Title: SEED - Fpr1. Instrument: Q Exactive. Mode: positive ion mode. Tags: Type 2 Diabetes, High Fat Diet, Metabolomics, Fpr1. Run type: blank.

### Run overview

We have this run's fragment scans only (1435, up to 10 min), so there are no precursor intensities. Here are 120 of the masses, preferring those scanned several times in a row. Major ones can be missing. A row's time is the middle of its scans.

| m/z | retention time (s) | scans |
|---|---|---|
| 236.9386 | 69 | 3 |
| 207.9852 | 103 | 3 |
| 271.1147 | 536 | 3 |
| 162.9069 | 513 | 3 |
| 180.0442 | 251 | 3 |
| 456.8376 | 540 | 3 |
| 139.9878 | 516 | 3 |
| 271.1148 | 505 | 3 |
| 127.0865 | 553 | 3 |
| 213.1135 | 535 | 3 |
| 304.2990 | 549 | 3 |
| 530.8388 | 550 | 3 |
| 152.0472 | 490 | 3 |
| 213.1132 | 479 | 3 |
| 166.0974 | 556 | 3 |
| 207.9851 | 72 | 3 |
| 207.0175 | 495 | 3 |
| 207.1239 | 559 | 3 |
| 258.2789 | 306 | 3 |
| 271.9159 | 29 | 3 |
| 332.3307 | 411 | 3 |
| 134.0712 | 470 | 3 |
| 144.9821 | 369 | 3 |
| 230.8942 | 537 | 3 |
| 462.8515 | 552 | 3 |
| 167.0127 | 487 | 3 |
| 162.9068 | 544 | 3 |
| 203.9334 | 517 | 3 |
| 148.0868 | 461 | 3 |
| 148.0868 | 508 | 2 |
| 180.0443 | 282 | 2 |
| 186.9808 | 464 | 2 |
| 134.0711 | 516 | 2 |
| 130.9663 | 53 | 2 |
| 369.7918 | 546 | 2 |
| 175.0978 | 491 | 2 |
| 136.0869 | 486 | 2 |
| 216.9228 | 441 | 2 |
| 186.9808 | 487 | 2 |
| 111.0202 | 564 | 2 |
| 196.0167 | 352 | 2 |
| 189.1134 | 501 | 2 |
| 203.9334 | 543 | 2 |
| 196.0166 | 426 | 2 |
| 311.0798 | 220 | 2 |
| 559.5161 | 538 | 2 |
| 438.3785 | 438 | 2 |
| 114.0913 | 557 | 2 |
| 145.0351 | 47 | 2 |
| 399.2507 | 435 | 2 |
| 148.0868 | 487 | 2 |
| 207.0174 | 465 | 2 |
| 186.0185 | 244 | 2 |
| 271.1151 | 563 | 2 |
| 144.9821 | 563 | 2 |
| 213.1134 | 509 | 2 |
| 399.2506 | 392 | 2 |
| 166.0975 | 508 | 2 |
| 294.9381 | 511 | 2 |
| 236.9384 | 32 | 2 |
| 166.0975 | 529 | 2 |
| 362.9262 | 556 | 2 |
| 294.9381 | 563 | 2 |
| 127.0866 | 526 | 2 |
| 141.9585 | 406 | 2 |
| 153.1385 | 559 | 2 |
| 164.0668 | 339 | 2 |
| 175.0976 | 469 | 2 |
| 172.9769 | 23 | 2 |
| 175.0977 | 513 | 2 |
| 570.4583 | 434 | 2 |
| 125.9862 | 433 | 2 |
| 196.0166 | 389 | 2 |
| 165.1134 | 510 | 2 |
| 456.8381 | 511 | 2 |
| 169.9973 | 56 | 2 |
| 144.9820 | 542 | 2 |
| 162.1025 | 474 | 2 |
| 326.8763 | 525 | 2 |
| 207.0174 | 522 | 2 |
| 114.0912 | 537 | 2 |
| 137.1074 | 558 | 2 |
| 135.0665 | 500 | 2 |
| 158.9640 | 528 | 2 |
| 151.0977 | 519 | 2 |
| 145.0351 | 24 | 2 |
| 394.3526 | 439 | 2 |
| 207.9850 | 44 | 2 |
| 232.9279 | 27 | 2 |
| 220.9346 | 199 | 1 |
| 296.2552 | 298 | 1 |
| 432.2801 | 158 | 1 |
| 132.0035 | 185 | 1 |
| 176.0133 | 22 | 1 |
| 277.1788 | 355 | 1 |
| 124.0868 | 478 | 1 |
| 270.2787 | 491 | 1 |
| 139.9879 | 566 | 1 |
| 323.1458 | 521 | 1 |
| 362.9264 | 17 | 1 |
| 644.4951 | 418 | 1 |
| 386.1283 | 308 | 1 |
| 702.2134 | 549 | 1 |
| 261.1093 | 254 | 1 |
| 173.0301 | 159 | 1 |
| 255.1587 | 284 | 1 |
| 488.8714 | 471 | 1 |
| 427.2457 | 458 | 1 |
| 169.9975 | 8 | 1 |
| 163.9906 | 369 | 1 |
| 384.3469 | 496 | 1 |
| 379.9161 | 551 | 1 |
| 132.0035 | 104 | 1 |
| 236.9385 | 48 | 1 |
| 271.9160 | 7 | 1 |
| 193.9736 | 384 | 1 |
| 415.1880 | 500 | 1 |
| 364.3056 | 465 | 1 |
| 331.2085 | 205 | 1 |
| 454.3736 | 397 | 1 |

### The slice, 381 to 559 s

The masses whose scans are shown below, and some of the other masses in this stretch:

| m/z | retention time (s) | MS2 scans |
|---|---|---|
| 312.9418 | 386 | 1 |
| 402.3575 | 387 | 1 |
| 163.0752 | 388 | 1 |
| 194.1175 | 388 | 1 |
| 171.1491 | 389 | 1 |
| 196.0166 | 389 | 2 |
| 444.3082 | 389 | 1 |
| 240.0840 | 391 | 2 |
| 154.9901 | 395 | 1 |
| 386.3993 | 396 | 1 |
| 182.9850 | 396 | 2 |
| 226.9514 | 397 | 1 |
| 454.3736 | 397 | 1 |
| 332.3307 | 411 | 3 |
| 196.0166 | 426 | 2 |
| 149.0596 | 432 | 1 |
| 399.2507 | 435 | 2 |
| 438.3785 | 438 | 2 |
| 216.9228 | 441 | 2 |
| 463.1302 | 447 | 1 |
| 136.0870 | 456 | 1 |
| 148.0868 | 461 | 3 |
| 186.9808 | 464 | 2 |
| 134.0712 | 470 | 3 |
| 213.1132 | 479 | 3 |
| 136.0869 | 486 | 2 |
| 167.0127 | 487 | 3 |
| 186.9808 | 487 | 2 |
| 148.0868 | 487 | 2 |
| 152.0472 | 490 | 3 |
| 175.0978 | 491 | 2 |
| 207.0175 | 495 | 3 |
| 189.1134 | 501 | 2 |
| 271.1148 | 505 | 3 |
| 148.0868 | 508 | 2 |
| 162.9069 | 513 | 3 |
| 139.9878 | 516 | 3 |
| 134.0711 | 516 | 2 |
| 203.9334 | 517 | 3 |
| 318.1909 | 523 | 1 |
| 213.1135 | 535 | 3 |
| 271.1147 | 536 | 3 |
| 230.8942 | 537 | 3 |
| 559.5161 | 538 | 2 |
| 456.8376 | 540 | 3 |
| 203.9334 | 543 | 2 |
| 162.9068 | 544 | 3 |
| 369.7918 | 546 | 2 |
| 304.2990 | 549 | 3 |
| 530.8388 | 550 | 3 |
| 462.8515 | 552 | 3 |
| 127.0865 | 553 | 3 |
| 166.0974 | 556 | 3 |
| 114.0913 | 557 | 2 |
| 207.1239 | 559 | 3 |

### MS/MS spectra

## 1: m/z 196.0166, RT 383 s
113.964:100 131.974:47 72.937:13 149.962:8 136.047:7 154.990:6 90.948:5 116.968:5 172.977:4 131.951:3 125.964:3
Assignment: Likely inorganic or metal-containing ion. (p = 0.80)

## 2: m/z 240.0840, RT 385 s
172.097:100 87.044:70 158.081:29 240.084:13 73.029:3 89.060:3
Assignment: Ion C9H15NNaO5+, likely [M+Na]+ of C9H15NO5; structure open. Another ion of the same compound would help confirm this. (p = 0.82)

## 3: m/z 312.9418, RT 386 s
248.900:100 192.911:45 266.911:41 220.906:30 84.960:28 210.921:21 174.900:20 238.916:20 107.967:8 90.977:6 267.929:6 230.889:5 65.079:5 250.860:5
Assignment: Likely inorganic or metal-containing ion. (p = 0.80)

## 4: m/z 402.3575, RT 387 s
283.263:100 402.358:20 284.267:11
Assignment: Likely 2-hexadecanoyloxyethyl-bis(2-hydroxyethyl)-methylazanium, CCCCCCCCCCCCCCCC(=O)OCC[N+](C)(CCO)CCO or a close isomer (C23H48NO4, [M]+). (p = 0.70)

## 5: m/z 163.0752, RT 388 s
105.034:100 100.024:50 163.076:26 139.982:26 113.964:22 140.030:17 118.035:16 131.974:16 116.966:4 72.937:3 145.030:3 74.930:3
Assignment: Ion formula C10H11O2+; adduct and structure open. Some main peaks are unassigned, so the spectrum may be mixed.

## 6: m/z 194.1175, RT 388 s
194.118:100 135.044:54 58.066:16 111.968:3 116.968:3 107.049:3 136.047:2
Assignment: Neutral losses: C3H9N to 135.044. [M]+ of C11H16NO2; best candidate, uncertain: (4-carboxyphenyl)methyl-trimethylazanium, C[N+](C)(C)Cc1ccc(C(=O)O)cc1. (p = 0.58).
Possible structures for C11H16NO2 [M]+ (probability):
- 0.58 (4-carboxyphenyl)methyl-trimethylazanium, C[N+](C)(C)Cc1ccc(C(=O)O)cc1
- 0.06 (3-carboxyphenyl)methyl-trimethylazanium, C[N+](C)(C)Cc1cccc(C(=O)O)c1
- 0.36 something else

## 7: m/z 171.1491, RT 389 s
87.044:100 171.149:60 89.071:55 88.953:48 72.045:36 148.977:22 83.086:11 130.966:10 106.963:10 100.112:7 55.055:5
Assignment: Ion C9H19N2O+, likely [M+H]+ of C9H18N2O; structure open. Some main peaks are unassigned, so the spectrum may be mixed.

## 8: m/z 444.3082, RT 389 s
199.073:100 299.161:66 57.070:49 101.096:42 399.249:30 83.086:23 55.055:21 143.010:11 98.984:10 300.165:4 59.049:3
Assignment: Ion C20H47NO7P+, likely [M+NH4]+ of C20H43O7P; structure open. (p = 0.88) Class: Organic phosphoric acids and derivatives.

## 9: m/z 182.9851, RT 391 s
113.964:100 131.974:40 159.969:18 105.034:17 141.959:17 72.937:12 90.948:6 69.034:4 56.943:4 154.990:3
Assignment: Likely inorganic or metal-containing ion. (p = 0.80)

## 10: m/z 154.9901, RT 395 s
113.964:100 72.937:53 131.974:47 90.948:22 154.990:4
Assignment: Likely inorganic or metal-containing ion. (p = 0.80)

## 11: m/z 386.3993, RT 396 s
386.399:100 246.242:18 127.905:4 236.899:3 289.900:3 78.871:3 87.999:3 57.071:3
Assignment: Ion formula C24H52NO2+; adduct and structure open. (p = 0.97).
Possible structures (probability):
- 0.27 lignoceric acid, CCCCCCCCCCCCCCCCCCCCCCCC(=O)O as [M+NH4]+
- 0.06 Lauryl laurate, CCCCCCCCCCCCOC(=O)CCCCCCCCCCC as [M+NH4]+
- 0.05 Ethyl docosanoate, CCCCCCCCCCCCCCCCCCCCCC(=O)OCC as [M+NH4]+
- 0.04 8-methylnonyl tetradecanoate, CCCCCCCCCCCCCC(=O)OCCCCCCCC(C)C as [M+NH4]+
- 0.03 2-[2-(didecylamino)ethoxy]ethanol, CCCCCCCCCCN(CCCCCCCCCC)CCOCCO as [M+H]+
- 0.55 something else

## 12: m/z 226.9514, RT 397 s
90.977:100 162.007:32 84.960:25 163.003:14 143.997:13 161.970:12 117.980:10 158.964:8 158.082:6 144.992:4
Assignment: Likely salt cluster ion. (p = 0.94)

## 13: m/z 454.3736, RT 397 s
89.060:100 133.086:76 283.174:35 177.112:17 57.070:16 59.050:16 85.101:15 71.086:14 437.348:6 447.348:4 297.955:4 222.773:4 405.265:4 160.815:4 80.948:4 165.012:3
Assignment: Tentatively CCCCCCCCCCCOCCOCCOCCOCCOCCOCCO or a related isomer (C23H48O7, [M+NH4]+). (p = 0.51)

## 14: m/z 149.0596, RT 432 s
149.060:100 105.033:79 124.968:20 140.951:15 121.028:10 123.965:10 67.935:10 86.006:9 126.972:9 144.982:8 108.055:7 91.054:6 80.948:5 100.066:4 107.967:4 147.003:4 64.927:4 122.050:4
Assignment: Ion C9H9O2+, likely [M+H]+ of C9H8O2; structure open. (p = 0.91).
Possible structures for C9H8O2 [M+H]+ (probability):
- 0.38 Vinyl benzoate, C=COC(=O)c1ccccc1
- 0.07 2,4-benzodioxepine, C1=c2ccccc2=COCO1
- 0.55 something else

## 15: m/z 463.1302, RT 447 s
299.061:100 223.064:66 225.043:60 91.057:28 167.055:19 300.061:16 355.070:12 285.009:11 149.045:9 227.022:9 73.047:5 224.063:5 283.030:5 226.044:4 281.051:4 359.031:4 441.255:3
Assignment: Likely siloxane background ion. (p = 0.99)

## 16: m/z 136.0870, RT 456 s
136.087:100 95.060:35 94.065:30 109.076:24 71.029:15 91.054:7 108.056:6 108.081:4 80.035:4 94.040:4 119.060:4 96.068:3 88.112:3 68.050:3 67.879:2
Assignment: Ion formula C7H10N3+; adduct and structure open. (p = 1.00)

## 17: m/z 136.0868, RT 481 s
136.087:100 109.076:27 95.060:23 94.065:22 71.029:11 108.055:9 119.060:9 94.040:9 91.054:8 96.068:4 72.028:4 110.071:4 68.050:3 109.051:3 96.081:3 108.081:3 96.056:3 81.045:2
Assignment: Ion formula C7H10N3+; adduct and structure open. (p = 1.00)

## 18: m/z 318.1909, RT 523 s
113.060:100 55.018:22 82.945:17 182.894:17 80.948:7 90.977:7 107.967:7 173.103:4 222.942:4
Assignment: Ion C15H28NO6+, likely [M+NH4]+ of C15H24O6; structure open. (p = 0.95).
Possible structures for C15H24O6 [M+NH4]+ (probability):
- 0.37 2-[2-(2-prop-2-enoyloxypropoxy)propoxy]propyl prop-2-enoate, C=CC(=O)OCC(C)OCC(C)OCC(C)OC(=O)C=C
- 0.13 C=CC(=O)OCC(C)OCC(C)OC(C)COC(=O)C=C
- 0.08 C=CC(=O)OC(C)COCC(C)OCC(C)OC(=O)C=C
- 0.03 C=CC(=O)OCC(C)OC(C)COCC(C)OC(=O)C=C
- 0.03 3-[3-(3-prop-2-enoyloxypropoxy)propoxy]propyl prop-2-enoate, C=CC(=O)OCCCOCCCOCCCOC(=O)C=C
- 0.36 something else

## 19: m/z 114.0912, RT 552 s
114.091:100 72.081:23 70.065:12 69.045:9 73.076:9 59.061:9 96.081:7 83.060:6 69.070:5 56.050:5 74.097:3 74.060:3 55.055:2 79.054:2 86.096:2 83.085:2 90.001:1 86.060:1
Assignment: Ion formula C6H12NO+; adduct and structure open. (p = 0.99)

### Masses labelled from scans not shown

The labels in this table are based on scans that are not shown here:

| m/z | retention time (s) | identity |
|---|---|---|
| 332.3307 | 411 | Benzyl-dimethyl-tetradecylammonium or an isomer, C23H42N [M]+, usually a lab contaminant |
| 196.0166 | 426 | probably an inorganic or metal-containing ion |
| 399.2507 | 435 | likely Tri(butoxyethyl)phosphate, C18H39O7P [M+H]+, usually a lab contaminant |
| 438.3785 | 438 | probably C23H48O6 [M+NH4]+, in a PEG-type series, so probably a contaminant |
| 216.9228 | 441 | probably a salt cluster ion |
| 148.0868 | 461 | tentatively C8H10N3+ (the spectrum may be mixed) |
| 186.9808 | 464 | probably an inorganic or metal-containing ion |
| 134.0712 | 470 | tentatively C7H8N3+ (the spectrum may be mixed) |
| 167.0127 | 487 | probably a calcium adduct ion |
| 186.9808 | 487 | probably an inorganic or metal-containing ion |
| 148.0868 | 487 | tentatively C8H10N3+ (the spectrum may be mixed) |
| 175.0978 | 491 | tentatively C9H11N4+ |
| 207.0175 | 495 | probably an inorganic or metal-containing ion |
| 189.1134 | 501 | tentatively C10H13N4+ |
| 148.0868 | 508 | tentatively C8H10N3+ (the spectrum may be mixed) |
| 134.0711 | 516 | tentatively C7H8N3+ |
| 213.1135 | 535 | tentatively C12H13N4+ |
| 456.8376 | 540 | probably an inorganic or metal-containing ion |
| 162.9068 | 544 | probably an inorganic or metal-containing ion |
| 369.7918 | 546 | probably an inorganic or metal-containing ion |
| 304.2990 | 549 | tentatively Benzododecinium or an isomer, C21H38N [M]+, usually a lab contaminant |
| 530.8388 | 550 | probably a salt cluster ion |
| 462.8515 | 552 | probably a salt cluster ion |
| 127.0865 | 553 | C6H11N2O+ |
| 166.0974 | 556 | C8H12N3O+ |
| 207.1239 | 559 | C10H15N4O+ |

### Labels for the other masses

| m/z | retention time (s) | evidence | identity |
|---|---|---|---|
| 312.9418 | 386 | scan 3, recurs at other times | probably an inorganic or metal-containing ion (perhaps background, or a peak's tail) |
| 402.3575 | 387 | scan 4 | likely 2-hexadecanoyloxyethyl-bis(2-hydroxyethyl)-methylazanium or an isomer, C23H48NO4 [M]+, usually a lab contaminant |
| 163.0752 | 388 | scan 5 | probably C10H11O2+ (the spectrum may be mixed) |
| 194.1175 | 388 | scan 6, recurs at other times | tentatively (4-carboxyphenyl)methyl-trimethylazanium, C11H16NO2 [M]+, usually a lab contaminant (perhaps background, or a peak's tail) |
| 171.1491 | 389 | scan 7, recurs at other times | probably C9H18N2O [M+H]+ (the spectrum may be mixed) (perhaps background, or a peak's tail) |
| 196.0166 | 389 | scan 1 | probably an inorganic or metal-containing ion |
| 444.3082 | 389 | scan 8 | probably C20H43O7P [M+NH4]+ |
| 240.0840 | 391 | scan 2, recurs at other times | probably C9H15NO5 [M+Na]+ (perhaps background, or a peak's tail) |
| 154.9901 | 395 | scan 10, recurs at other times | probably an inorganic or metal-containing ion (perhaps background, or a peak's tail) |
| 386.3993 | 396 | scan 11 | C24H52NO2+ |
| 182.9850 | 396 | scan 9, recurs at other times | probably an inorganic or metal-containing ion (perhaps background, or a peak's tail) |
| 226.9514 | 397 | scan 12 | probably a salt cluster ion |
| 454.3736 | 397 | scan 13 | tentatively CCCCCCCCCCCOCCOCCOCCOCCOCCOCCO or an isomer, C23H48O7 [M+NH4]+, usually a lab contaminant |
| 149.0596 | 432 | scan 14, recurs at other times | probably C9H8O2 [M+H]+ (perhaps background, or a peak's tail) |
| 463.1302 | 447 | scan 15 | probably a siloxane background ion |
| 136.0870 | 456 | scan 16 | C7H10N3+ |
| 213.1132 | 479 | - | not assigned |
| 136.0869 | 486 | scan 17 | C7H10N3+ |
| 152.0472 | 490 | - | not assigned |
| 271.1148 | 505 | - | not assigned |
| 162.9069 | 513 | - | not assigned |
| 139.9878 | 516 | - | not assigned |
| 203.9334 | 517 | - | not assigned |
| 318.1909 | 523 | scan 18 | probably C15H24O6 [M+NH4]+ |
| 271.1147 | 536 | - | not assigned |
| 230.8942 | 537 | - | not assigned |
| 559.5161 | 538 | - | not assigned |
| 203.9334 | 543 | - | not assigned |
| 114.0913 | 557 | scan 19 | C6H12NO+ |